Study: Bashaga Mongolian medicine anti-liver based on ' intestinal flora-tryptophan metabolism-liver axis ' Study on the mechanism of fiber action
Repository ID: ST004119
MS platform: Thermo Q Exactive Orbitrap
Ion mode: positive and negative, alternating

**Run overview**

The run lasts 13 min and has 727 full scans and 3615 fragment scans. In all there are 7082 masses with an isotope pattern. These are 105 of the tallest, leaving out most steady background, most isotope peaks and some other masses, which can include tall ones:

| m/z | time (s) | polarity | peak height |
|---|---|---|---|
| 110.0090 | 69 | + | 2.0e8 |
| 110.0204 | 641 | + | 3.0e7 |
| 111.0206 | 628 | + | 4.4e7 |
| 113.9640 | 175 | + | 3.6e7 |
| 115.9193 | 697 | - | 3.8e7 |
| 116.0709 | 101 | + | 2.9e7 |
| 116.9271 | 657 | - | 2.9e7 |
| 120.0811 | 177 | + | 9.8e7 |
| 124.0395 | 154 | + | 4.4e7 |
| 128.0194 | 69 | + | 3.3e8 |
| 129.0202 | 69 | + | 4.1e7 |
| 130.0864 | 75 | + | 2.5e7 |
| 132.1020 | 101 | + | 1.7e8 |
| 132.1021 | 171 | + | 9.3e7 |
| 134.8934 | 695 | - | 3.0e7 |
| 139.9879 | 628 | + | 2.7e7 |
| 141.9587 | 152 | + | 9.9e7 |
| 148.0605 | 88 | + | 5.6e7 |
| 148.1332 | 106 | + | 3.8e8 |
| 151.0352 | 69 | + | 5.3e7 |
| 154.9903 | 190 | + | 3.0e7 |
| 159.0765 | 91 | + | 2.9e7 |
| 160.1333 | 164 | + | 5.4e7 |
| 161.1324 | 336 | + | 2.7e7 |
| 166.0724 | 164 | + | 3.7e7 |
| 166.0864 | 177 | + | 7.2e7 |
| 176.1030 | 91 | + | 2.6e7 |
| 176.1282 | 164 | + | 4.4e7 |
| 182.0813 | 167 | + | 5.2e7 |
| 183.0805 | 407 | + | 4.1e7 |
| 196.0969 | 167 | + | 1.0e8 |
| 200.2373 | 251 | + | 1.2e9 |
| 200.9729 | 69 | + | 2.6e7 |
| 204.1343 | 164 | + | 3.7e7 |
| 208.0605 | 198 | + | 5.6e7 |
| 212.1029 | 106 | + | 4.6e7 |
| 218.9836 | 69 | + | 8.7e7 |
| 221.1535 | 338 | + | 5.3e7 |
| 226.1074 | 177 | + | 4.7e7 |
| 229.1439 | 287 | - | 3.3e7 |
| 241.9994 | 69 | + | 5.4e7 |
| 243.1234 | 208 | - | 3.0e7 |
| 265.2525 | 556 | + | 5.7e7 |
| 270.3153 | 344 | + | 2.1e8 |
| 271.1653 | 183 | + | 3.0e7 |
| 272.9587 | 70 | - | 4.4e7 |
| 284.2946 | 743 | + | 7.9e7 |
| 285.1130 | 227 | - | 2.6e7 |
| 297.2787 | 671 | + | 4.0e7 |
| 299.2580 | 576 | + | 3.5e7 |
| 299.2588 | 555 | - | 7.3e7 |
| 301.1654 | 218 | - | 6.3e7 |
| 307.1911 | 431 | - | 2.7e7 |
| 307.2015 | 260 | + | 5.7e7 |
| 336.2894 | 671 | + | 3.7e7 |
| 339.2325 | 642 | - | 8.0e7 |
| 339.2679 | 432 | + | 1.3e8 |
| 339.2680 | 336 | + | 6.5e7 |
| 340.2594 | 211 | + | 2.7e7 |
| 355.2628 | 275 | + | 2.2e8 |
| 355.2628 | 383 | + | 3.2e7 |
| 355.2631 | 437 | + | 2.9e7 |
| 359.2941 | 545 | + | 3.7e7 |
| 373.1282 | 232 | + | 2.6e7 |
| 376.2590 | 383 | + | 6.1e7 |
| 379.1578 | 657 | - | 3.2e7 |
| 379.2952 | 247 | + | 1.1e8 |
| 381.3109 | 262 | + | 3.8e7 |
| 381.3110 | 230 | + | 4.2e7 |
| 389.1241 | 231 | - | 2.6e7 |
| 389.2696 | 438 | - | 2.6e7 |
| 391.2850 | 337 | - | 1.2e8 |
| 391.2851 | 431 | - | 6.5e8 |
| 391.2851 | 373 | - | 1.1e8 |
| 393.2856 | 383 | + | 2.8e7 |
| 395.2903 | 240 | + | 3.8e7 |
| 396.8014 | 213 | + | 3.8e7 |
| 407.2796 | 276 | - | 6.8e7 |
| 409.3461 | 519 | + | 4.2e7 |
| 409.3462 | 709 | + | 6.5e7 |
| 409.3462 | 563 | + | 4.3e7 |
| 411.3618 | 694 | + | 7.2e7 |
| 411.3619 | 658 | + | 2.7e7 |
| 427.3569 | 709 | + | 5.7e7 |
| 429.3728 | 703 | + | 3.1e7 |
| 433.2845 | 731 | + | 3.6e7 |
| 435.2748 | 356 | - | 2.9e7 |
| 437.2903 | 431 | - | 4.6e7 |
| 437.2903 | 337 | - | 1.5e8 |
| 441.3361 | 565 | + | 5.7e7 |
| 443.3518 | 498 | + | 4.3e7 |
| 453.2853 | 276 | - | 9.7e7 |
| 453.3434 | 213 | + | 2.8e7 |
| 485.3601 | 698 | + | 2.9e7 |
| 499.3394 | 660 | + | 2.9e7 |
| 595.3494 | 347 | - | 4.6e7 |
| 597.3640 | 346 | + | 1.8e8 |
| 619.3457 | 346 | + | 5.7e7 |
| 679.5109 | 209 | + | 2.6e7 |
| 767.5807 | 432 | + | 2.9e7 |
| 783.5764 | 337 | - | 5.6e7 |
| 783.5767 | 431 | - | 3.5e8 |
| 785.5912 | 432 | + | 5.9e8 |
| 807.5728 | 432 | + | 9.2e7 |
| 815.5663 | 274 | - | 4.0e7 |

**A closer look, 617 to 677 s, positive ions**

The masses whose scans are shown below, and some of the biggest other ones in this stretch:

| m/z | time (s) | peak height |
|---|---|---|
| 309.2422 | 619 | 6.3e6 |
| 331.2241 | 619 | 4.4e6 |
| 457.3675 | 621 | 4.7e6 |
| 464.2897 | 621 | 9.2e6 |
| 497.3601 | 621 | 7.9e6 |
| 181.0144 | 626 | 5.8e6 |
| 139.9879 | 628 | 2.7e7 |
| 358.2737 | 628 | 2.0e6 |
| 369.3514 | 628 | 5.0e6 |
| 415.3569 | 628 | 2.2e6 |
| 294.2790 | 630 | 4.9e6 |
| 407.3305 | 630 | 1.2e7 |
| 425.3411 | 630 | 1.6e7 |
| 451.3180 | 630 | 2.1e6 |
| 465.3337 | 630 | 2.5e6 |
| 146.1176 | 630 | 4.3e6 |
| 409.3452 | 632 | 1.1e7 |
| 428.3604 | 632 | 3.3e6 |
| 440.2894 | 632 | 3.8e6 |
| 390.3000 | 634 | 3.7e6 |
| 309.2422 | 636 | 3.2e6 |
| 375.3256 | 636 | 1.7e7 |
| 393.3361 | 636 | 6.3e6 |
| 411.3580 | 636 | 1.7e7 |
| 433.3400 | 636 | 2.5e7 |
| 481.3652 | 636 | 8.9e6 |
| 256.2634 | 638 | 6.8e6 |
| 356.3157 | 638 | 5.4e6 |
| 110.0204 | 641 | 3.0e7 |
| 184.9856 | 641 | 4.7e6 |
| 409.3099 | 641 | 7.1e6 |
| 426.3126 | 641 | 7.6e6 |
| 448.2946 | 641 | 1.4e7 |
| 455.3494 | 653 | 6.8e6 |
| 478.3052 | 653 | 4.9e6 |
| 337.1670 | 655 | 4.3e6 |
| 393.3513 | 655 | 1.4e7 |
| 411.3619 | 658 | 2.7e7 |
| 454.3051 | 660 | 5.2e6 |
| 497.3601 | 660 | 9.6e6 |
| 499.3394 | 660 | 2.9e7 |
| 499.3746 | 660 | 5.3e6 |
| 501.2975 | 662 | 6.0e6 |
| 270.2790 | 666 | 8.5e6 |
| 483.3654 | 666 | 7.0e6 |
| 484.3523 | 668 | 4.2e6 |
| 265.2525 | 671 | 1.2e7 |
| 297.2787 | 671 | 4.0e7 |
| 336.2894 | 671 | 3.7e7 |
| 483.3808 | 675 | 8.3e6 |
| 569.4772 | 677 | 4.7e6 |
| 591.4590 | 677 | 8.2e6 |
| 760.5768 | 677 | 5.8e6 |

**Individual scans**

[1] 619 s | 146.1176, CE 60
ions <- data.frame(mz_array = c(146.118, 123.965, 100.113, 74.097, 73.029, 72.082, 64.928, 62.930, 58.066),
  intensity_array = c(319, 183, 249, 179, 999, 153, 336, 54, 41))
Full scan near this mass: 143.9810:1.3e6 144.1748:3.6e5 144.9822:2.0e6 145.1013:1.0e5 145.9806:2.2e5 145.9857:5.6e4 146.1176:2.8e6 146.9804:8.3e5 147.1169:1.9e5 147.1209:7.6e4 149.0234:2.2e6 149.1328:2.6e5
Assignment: Composition C7H16NO2+; not identified further.
Peak assignments:
  m/z 58.066 C3H8N+ (C4H8O2 lost)
  m/z 72.082 C4H10N+ (C3H6O2 lost)
  m/z 73.029 C3H5O2+ (C4H11N lost)
  m/z 74.097 C4H12N+ (C3H4O2 lost)
  m/z 100.113 C6H14N+ (CH2O2 lost)
  m/z 146.118 C7H16NO2+ (precursor)

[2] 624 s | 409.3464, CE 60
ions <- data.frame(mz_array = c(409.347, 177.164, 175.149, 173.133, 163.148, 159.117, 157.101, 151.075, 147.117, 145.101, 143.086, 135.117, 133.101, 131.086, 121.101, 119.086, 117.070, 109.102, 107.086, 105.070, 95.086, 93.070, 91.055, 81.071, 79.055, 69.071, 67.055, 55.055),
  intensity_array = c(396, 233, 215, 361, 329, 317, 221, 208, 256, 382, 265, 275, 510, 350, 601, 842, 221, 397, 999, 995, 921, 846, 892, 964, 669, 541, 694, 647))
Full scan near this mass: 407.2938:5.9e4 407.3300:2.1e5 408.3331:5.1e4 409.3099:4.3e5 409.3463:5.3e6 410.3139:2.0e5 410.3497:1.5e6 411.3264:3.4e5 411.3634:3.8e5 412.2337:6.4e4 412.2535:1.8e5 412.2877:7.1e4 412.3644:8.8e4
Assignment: Composition C29H45O+; not identified further.
Peak assignments:
  m/z 55.055 C4H7+
  m/z 67.055 C5H7+
  m/z 69.071 C5H9+
  m/z 79.055 C6H7+
  m/z 81.071 C6H9+
  m/z 91.055 C7H7+
  m/z 93.070 C7H9+
  m/z 95.086 C7H11+
  m/z 105.070 C8H9+
  m/z 107.086 C8H11+
  m/z 109.102 C8H13+
  m/z 117.070 C9H9+
  m/z 119.086 C9H11+
  m/z 121.101 C9H13+
  m/z 131.086 C10H11+
  m/z 133.101 C10H13+
  m/z 135.117 C10H15+
  m/z 143.086 C11H11+
  m/z 145.101 C11H13+
  m/z 147.117 C11H15+
  m/z 157.101 C12H13+
  m/z 159.117 C12H15+
  m/z 163.148 C12H19+
  m/z 173.133 C13H17+
  m/z 175.149 C13H19+
  m/z 177.164 C13H21+
  m/z 409.347 C29H45O+ (precursor)

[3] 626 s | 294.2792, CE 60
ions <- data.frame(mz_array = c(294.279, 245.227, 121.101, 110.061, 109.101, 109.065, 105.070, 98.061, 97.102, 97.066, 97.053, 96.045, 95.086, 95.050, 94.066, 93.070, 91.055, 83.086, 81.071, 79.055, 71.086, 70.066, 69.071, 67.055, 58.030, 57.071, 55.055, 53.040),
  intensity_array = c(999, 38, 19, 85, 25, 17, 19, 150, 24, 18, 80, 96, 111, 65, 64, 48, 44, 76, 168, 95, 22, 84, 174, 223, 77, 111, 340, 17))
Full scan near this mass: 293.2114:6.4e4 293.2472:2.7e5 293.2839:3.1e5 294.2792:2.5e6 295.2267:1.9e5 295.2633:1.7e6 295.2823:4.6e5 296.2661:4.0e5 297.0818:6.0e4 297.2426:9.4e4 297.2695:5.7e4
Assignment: Likely formula C19H35NO ([M+H]+, ion C19H36NO+).
Peak assignments:
  m/z 53.040 C4H5+
  m/z 55.055 C4H7+
  m/z 57.071 C4H9+
  m/z 58.030 C2H4NO+
  m/z 67.055 C5H7+
  m/z 69.071 C5H9+
  m/z 70.066 C4H8N+
  m/z 71.086 C5H11+
  m/z 79.055 C6H7+
  m/z 81.071 C6H9+
  m/z 83.086 C6H11+
  m/z 91.055 C7H7+
  m/z 93.070 C7H9+
  m/z 94.066 C6H8N+
  m/z 95.050 C6H7O+
  m/z 95.086 C7H11+
  m/z 96.045 C5H6NO+
  m/z 97.066 C6H9O+
  m/z 97.102 C7H13+
  m/z 98.061 C5H8NO+
  m/z 105.070 C8H9+
  m/z 109.065 C7H9O+
  m/z 109.101 C8H13+
  m/z 110.061 C6H8NO+
  m/z 121.101 C9H13+
  m/z 245.227 C18H29+
  m/z 294.279 C19H36NO+ (precursor)

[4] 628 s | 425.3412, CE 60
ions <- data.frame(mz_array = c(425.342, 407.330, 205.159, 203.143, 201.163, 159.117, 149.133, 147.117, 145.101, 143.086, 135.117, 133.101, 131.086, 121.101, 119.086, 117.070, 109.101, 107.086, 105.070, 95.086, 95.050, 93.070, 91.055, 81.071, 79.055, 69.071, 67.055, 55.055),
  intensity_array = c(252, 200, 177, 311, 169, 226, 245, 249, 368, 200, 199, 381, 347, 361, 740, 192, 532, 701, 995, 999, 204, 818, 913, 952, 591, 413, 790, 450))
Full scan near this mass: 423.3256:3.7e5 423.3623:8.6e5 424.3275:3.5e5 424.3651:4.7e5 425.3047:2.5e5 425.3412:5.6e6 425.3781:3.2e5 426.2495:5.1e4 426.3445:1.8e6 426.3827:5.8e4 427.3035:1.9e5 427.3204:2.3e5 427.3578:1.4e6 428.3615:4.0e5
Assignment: Composition C29H45O2+; not identified further.
Chance of each structure for C29H44O2 [M+H]+:
  C=C(C)C1CCC2(C=O)CCC3(C)C(CCC4C5(C)CCC(=O)C(C)C5CCC43C)C12, p=0.07
  CC1CCC2(C=O)CCC3(C)C(=CCC4C5(C)CCC(=O)C(C)(C)C5CCC43C)C2C1, p=0.07
  none of these, p=0.86
Peak assignments:
  m/z 55.055 C4H7+
  m/z 67.055 C5H7+
  m/z 69.071 C5H9+
  m/z 79.055 C6H7+
  m/z 81.071 C6H9+
  m/z 91.055 C7H7+
  m/z 93.070 C7H9+
  m/z 95.050 C6H7O+
  m/z 95.086 C7H11+
  m/z 105.070 C8H9+
  m/z 107.086 C8H11+
  m/z 109.101 C8H13+
  m/z 117.070 C9H9+
  m/z 119.086 C9H11+
  m/z 121.101 C9H13+
  m/z 131.086 C10H11+
  m/z 133.101 C10H13+
  m/z 135.117 C10H15+
  m/z 143.086 C11H11+
  m/z 145.101 C11H13+
  m/z 147.117 C11H15+
  m/z 149.133 C11H17+
  m/z 159.117 C12H15+
  m/z 205.159 C14H21O+
  m/z 425.342 C29H45O2+ (precursor)

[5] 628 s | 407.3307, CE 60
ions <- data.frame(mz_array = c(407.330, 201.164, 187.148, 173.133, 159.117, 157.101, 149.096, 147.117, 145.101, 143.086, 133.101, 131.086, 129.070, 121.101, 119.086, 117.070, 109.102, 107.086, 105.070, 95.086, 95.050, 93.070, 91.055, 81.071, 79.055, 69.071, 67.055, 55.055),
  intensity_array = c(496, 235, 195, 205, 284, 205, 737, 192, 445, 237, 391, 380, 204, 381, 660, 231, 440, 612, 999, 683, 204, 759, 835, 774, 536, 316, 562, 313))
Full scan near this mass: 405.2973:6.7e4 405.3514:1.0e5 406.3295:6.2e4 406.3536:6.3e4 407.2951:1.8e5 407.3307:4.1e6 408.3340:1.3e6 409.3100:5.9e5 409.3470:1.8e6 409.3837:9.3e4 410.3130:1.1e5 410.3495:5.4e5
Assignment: Composition C29H43O+; not identified further.
Peak assignments:
  m/z 55.055 C4H7+
  m/z 67.055 C5H7+
  m/z 69.071 C5H9+
  m/z 79.055 C6H7+
  m/z 81.071 C6H9+
  m/z 91.055 C7H7+
  m/z 93.070 C7H9+
  m/z 95.050 C6H7O+
  m/z 95.086 C7H11+
  m/z 105.070 C8H9+
  m/z 107.086 C8H11+
  m/z 109.102 C8H13+
  m/z 117.070 C9H9+
  m/z 119.086 C9H11+
  m/z 121.101 C9H13+
  m/z 129.070 C10H9+
  m/z 131.086 C10H11+
  m/z 133.101 C10H13+
  m/z 143.086 C11H11+
  m/z 145.101 C11H13+
  m/z 147.117 C11H15+
  m/z 149.096 C10H13O+
  m/z 157.101 C12H13+
  m/z 159.117 C12H15+
  m/z 173.133 C13H17+
  m/z 187.148 C14H19+
  m/z 201.164 C15H21+
  m/z 407.330 C29H43O+ (precursor)

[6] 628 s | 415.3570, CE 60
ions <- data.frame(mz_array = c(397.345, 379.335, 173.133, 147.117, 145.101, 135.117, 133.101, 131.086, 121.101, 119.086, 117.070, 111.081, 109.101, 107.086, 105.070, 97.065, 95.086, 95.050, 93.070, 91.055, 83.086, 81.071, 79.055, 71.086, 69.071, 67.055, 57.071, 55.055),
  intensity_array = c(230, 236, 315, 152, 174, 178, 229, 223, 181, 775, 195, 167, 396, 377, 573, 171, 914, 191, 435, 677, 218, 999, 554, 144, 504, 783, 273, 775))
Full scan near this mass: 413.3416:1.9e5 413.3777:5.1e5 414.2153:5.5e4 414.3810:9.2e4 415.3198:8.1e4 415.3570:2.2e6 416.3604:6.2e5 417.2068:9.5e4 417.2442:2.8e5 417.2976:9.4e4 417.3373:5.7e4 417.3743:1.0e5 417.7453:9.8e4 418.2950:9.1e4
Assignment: Composition C28H47O2+; not identified further.
Peak assignments:
  m/z 55.055 C4H7+
  m/z 57.071 C4H9+
  m/z 67.055 C5H7+
  m/z 69.071 C5H9+
  m/z 71.086 C5H11+
  m/z 79.055 C6H7+
  m/z 81.071 C6H9+
  m/z 83.086 C6H11+
  m/z 91.055 C7H7+
  m/z 93.070 C7H9+
  m/z 95.050 C6H7O+
  m/z 95.086 C7H11+
  m/z 97.065 C6H9O+
  m/z 105.070 C8H9+
  m/z 107.086 C8H11+
  m/z 109.101 C8H13+
  m/z 111.081 C7H11O+
  m/z 117.070 C9H9+
  m/z 119.086 C9H11+
  m/z 121.101 C9H13+
  m/z 131.086 C10H11+
  m/z 133.101 C10H13+
  m/z 135.117 C10H15+
  m/z 145.101 C11H13+
  m/z 147.117 C11H15+
  m/z 173.133 C13H17+

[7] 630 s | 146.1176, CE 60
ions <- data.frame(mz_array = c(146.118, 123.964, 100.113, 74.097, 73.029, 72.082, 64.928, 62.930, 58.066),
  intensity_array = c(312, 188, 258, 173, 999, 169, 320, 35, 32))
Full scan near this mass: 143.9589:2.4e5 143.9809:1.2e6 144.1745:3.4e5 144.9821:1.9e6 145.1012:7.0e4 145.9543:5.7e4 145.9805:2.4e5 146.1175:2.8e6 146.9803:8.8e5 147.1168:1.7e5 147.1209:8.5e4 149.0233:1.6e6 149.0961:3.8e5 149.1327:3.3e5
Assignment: Composition C7H16NO2+; not identified further.
Peak assignments:
  m/z 72.082 C4H10N+ (C3H6O2 lost)
  m/z 73.029 C3H5O2+ (C4H11N lost)
  m/z 74.097 C4H12N+ (C3H4O2 lost)
  m/z 100.113 C6H14N+ (CH2O2 lost)
  m/z 146.118 C7H16NO2+ (precursor)

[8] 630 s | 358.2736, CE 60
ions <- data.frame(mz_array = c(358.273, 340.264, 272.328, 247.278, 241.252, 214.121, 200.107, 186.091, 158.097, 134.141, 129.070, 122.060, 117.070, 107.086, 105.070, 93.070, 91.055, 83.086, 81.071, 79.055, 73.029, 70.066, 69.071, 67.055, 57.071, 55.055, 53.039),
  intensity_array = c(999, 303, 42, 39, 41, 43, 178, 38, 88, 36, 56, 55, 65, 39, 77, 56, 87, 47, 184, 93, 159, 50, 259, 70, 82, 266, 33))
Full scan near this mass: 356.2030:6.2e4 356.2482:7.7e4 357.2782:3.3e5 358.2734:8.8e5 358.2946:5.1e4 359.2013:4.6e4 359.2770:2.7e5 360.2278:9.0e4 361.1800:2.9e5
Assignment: Precursor loses H2O to 340.264. Small ions: 158.097 C11H12N+, 129.070 C10H9+, 122.060 C7H8NO+, 117.070 C9H9+, 107.086 C8H11+, 105.070 C8H9+, 93.070 C7H9+, 91.055 C7H7+, 83.086 C6H11+, 81.071 C6H9+, 79.055 C6H7+, 73.029 C3H5O2+, 69.071 C5H9+, 67.055 C5H7+. Possible markers: 91.055 (benzyl or tropylium). No formula scored well. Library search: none.

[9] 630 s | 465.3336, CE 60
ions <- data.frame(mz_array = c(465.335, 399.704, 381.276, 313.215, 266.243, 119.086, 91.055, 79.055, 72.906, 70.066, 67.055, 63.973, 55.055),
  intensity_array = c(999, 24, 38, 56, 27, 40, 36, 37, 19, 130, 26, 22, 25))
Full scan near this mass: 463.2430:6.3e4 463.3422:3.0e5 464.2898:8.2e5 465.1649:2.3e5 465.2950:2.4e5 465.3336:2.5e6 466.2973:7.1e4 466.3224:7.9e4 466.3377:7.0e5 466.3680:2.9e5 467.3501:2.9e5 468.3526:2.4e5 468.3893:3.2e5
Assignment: Small ions: 119.086 C9H11+, 91.055 C7H7+, 70.066 C4H8N+, 67.055 C5H7+. Possible markers: 91.055 (benzyl or tropylium), 70.066 (proline immonium). No formula scored well. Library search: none.

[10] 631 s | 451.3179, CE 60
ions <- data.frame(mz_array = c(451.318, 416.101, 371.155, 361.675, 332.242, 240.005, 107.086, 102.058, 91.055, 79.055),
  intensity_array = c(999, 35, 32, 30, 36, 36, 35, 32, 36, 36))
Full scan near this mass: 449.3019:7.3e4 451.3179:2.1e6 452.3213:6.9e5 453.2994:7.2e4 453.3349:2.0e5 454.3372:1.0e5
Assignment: Composition C28H44NaO3+; not identified further. This ion alone may not settle the call.

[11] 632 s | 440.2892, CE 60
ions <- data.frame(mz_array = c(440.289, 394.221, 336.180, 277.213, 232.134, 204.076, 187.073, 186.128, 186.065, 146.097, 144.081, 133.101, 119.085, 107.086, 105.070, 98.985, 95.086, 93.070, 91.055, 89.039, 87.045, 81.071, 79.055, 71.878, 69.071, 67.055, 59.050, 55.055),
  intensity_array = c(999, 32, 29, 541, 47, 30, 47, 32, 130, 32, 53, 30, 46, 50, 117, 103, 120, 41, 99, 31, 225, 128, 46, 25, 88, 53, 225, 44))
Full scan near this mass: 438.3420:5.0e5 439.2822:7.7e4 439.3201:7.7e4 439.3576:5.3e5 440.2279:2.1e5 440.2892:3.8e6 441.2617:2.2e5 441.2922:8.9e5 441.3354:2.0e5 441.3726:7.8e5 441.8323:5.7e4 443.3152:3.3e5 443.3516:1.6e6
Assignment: Small ions: 146.097 C10H12N+, 107.086 C8H11+, 105.070 C8H9+, 95.086 C7H11+, 93.070 C7H9+, 91.055 C7H7+, 89.039 C7H5+, 87.045 C4H7O2+, 81.071 C6H9+, 79.055 C6H7+, 69.071 C5H9+. Possible markers: 91.055 (benzyl or tropylium). No formula scored well. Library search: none.

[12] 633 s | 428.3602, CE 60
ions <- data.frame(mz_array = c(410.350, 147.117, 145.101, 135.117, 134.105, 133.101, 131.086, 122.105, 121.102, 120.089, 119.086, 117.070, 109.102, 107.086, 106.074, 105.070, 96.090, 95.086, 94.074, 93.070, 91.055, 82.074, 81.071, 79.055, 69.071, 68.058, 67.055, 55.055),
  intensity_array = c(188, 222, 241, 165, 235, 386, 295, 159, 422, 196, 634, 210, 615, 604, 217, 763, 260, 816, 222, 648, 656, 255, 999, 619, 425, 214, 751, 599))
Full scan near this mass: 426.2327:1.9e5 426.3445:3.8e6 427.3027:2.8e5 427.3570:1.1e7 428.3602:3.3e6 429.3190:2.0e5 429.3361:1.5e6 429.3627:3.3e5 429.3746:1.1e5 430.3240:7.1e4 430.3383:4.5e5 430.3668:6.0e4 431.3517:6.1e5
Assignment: Composition C29H47O2+; not identified further. What was isolated is the M+1 isotope of that ion.

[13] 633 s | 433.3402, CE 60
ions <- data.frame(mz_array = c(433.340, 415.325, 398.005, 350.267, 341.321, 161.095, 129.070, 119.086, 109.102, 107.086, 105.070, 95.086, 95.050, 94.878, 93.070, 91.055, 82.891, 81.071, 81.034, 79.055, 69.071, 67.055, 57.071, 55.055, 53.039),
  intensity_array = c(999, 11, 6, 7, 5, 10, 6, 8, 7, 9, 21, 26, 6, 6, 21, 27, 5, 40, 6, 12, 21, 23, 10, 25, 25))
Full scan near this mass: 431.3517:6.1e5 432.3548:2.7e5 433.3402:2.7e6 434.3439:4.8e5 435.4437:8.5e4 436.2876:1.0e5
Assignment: Composition C24H46N2NaO3+; not identified further. This ion alone may not settle the call.
Peak assignments:
  m/z 53.039 C4H5+
  m/z 55.055 C4H7+
  m/z 57.071 C4H9+
  m/z 67.055 C5H7+
  m/z 69.071 C5H9+
  m/z 79.055 C6H7+
  m/z 81.034 C5H5O+
  m/z 81.071 C6H9+
  m/z 91.055 C7H7+
  m/z 93.070 C7H9+
  m/z 95.050 C6H7O+
  m/z 95.086 C7H11+
  m/z 105.070 C8H9+
  m/z 107.086 C8H11+
  m/z 109.102 C8H13+
  m/z 119.086 C9H11+
  m/z 129.070 C10H9+
  m/z 161.095 C9H14NaO+
  m/z 433.340 C24H46N2NaO3+ (precursor)

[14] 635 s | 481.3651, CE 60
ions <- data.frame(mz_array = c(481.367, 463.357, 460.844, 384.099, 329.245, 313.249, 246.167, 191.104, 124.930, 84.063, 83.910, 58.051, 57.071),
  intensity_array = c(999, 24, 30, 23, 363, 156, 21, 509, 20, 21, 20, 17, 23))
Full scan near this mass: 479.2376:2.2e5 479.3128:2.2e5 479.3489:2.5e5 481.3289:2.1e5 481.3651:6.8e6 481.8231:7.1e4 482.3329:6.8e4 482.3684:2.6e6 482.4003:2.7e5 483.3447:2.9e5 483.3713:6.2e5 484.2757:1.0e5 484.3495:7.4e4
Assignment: Likely formula C30H50O3 ([M+Na]+, ion C30H50NaO3+).

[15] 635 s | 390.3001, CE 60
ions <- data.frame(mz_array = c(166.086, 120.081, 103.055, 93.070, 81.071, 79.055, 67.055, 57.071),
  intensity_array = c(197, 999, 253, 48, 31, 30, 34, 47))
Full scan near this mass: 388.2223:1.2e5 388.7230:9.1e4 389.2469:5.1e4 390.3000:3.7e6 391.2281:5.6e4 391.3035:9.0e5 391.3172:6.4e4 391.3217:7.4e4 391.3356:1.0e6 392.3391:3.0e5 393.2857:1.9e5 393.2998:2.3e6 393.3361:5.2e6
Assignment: Level 2: Phe-C15:0 | C24H39NO3 | [M+H]+ | CCCCCCCCCCCCCCC(=O)NC(Cc1ccccc1)C(=O)O The spectrum does not place double bonds or branches.
Peak assignments:
  m/z 57.071 C4H9+
  m/z 67.055 C5H7+
  m/z 81.071 C6H9+
  m/z 103.055 C8H7+
  m/z 120.081 C8H10N+
  m/z 166.086 C9H12NO2+

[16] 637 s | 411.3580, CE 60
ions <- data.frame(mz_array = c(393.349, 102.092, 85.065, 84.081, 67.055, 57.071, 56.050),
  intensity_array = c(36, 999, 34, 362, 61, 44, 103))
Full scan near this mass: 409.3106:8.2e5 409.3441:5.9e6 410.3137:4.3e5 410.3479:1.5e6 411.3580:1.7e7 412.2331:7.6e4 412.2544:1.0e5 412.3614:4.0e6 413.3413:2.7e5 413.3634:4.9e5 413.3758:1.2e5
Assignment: Composition C24H47N2O3+; not identified further.
Peak assignments:
  m/z 56.050 C3H6N+
  m/z 57.071 C4H9+
  m/z 67.055 C5H7+
  m/z 84.081 C5H10N+
  m/z 102.092 C5H12NO+

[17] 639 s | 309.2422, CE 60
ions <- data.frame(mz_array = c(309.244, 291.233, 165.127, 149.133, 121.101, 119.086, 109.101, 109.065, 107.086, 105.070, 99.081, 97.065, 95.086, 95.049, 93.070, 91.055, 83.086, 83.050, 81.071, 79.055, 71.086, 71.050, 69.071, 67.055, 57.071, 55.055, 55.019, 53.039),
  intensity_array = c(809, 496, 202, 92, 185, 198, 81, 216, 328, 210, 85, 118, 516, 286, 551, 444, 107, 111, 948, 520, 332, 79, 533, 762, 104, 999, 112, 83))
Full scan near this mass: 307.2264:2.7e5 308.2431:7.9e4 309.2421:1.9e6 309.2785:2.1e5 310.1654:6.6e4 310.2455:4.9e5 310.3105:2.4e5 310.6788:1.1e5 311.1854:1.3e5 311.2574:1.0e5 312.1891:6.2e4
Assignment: Tentatively the lipid FA 18:3;O methyl ester (C19H32O3, [M+H]+).
Peak assignments:
  m/z 53.039 C4H5+
  m/z 55.019 C3H3O+
  m/z 55.055 C4H7+
  m/z 57.071 C4H9+
  m/z 67.055 C5H7+
  m/z 69.071 C5H9+
  m/z 71.050 C4H7O+
  m/z 71.086 C5H11+
  m/z 79.055 C6H7+
  m/z 81.071 C6H9+
  m/z 83.050 C5H7O+
  m/z 83.086 C6H11+
  m/z 91.055 C7H7+
  m/z 93.070 C7H9+
  m/z 95.049 C6H7O+
  m/z 95.086 C7H11+
  m/z 97.065 C6H9O+
  m/z 99.081 C6H11O+
  m/z 105.070 C8H9+
  m/z 107.086 C8H11+
  m/z 109.065 C7H9O+
  m/z 109.101 C8H13+
  m/z 119.086 C9H11+
  m/z 121.101 C9H13+
  m/z 149.133 C11H17+
  m/z 291.233 C19H31O2+ (H2O lost)
  m/z 309.244 C19H33O3+ (precursor)

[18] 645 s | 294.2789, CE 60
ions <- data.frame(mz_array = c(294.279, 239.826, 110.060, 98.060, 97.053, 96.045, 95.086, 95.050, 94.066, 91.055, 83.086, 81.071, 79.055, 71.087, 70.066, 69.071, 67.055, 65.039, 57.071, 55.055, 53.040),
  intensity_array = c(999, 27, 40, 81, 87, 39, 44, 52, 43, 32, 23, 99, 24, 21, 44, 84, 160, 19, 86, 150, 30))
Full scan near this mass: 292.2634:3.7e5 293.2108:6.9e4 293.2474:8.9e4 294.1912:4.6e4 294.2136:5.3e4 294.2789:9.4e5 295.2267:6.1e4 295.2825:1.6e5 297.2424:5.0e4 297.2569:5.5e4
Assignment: Likely formula C19H35NO ([M+H]+, ion C19H36NO+).
Peak assignments:
  m/z 53.040 C4H5+
  m/z 55.055 C4H7+
  m/z 57.071 C4H9+
  m/z 65.039 C5H5+
  m/z 67.055 C5H7+
  m/z 69.071 C5H9+
  m/z 70.066 C4H8N+
  m/z 71.087 C5H11+
  m/z 79.055 C6H7+
  m/z 81.071 C6H9+
  m/z 83.086 C6H11+
  m/z 91.055 C7H7+
  m/z 94.066 C6H8N+
  m/z 95.050 C6H7O+
  m/z 95.086 C7H11+
  m/z 96.045 C5H6NO+
  m/z 98.060 C5H8NO+
  m/z 110.060 C6H8NO+
  m/z 294.279 C19H36NO+ (precursor)

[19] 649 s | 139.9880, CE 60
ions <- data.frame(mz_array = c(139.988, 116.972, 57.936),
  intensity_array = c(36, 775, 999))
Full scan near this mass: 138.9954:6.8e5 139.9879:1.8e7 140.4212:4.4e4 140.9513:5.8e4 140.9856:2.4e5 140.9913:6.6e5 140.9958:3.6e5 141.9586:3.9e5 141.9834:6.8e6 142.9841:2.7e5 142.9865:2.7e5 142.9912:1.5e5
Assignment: Likely inorganic or metal-containing ion.

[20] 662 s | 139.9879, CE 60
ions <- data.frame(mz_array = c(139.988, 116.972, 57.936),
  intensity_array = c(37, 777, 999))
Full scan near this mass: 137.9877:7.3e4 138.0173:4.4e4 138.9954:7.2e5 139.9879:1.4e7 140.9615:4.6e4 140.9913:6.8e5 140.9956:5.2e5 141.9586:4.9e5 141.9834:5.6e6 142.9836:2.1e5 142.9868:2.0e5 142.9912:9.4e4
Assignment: Likely inorganic or metal-containing ion.

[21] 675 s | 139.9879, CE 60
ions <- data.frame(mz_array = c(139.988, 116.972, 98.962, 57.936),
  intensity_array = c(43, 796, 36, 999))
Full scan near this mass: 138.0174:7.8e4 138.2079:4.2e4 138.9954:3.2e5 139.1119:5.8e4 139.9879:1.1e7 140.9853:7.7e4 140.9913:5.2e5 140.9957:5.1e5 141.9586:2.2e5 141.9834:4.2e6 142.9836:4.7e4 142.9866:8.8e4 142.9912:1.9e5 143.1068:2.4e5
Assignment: Likely inorganic or metal-containing ion.

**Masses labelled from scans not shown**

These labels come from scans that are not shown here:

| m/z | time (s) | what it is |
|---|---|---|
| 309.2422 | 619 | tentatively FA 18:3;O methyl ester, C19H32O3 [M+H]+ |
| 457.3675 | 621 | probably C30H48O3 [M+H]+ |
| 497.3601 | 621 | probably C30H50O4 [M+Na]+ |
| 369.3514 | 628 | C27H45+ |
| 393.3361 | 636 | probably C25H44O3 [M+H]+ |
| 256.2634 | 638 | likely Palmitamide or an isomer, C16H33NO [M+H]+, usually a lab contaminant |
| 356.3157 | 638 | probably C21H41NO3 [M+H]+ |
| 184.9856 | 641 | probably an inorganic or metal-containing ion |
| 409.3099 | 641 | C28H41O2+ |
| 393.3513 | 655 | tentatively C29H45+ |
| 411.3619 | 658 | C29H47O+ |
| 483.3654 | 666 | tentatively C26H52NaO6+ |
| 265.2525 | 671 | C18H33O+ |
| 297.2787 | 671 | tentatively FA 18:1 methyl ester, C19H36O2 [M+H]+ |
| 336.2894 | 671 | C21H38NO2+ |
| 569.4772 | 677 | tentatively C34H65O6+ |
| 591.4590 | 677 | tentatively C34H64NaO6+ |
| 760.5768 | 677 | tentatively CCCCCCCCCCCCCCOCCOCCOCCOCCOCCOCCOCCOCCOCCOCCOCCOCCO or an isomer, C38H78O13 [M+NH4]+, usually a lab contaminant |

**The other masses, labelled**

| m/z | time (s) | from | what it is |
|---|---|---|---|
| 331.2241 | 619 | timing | probably [M+Na]+ of the molecule that gives 309.2422 (tentatively FA 18:3;O methyl ester) |
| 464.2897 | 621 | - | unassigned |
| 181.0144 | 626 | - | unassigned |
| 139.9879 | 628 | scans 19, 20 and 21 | probably an inorganic or metal-containing ion |
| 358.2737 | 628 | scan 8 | unassigned |
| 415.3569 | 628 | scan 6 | C28H47O2+ |
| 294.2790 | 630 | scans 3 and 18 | probably C19H35NO [M+H]+ |
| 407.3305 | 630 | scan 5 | C29H43O+ |
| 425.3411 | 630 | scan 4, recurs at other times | C29H45O2+ (perhaps background, or a peak's tail) |
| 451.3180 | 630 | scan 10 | probably C28H44NaO3+ |
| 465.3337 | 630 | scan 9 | unassigned |
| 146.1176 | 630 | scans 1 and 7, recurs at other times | C7H16NO2+ (perhaps background, or a peak's tail) |
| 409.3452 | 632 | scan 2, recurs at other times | C29H45O+ (perhaps background, or a peak's tail) |
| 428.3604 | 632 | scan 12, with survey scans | probably an isotope peak of 427.3572 |
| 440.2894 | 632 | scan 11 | unassigned |
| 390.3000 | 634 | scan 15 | putatively Phe-C15:0 or an isomer, C24H39NO3 [M+H]+ |
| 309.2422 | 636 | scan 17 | tentatively FA 18:3;O methyl ester, C19H32O3 [M+H]+ |
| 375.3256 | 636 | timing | probably [M+H-H2O]+ of the molecule that gives 393.3361 (C25H44O3) |
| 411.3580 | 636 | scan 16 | C24H47N2O3+ |
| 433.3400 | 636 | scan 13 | probably C24H46N2NaO3+ |
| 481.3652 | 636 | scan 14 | probably C30H50O3 [M+Na]+ |
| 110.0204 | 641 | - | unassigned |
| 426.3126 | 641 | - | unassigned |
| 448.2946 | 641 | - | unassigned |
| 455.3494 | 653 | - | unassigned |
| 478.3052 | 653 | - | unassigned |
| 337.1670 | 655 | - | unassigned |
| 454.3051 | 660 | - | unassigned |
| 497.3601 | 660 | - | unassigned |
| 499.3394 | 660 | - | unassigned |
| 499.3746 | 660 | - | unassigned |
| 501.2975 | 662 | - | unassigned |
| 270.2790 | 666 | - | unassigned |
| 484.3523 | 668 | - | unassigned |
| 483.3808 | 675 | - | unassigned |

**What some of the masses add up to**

- At 619 s, 2 masses probably come from one molecule, tentatively FA 18:3;O methyl ester (C19H32O3): 309.2422 [M+H]+ and 331.2241 [M+Na]+.
- At 636 s, 2 masses probably come from one molecule, C25H44O3: 393.3361 [M+H]+ and 375.3256 [M+H-H2O]+.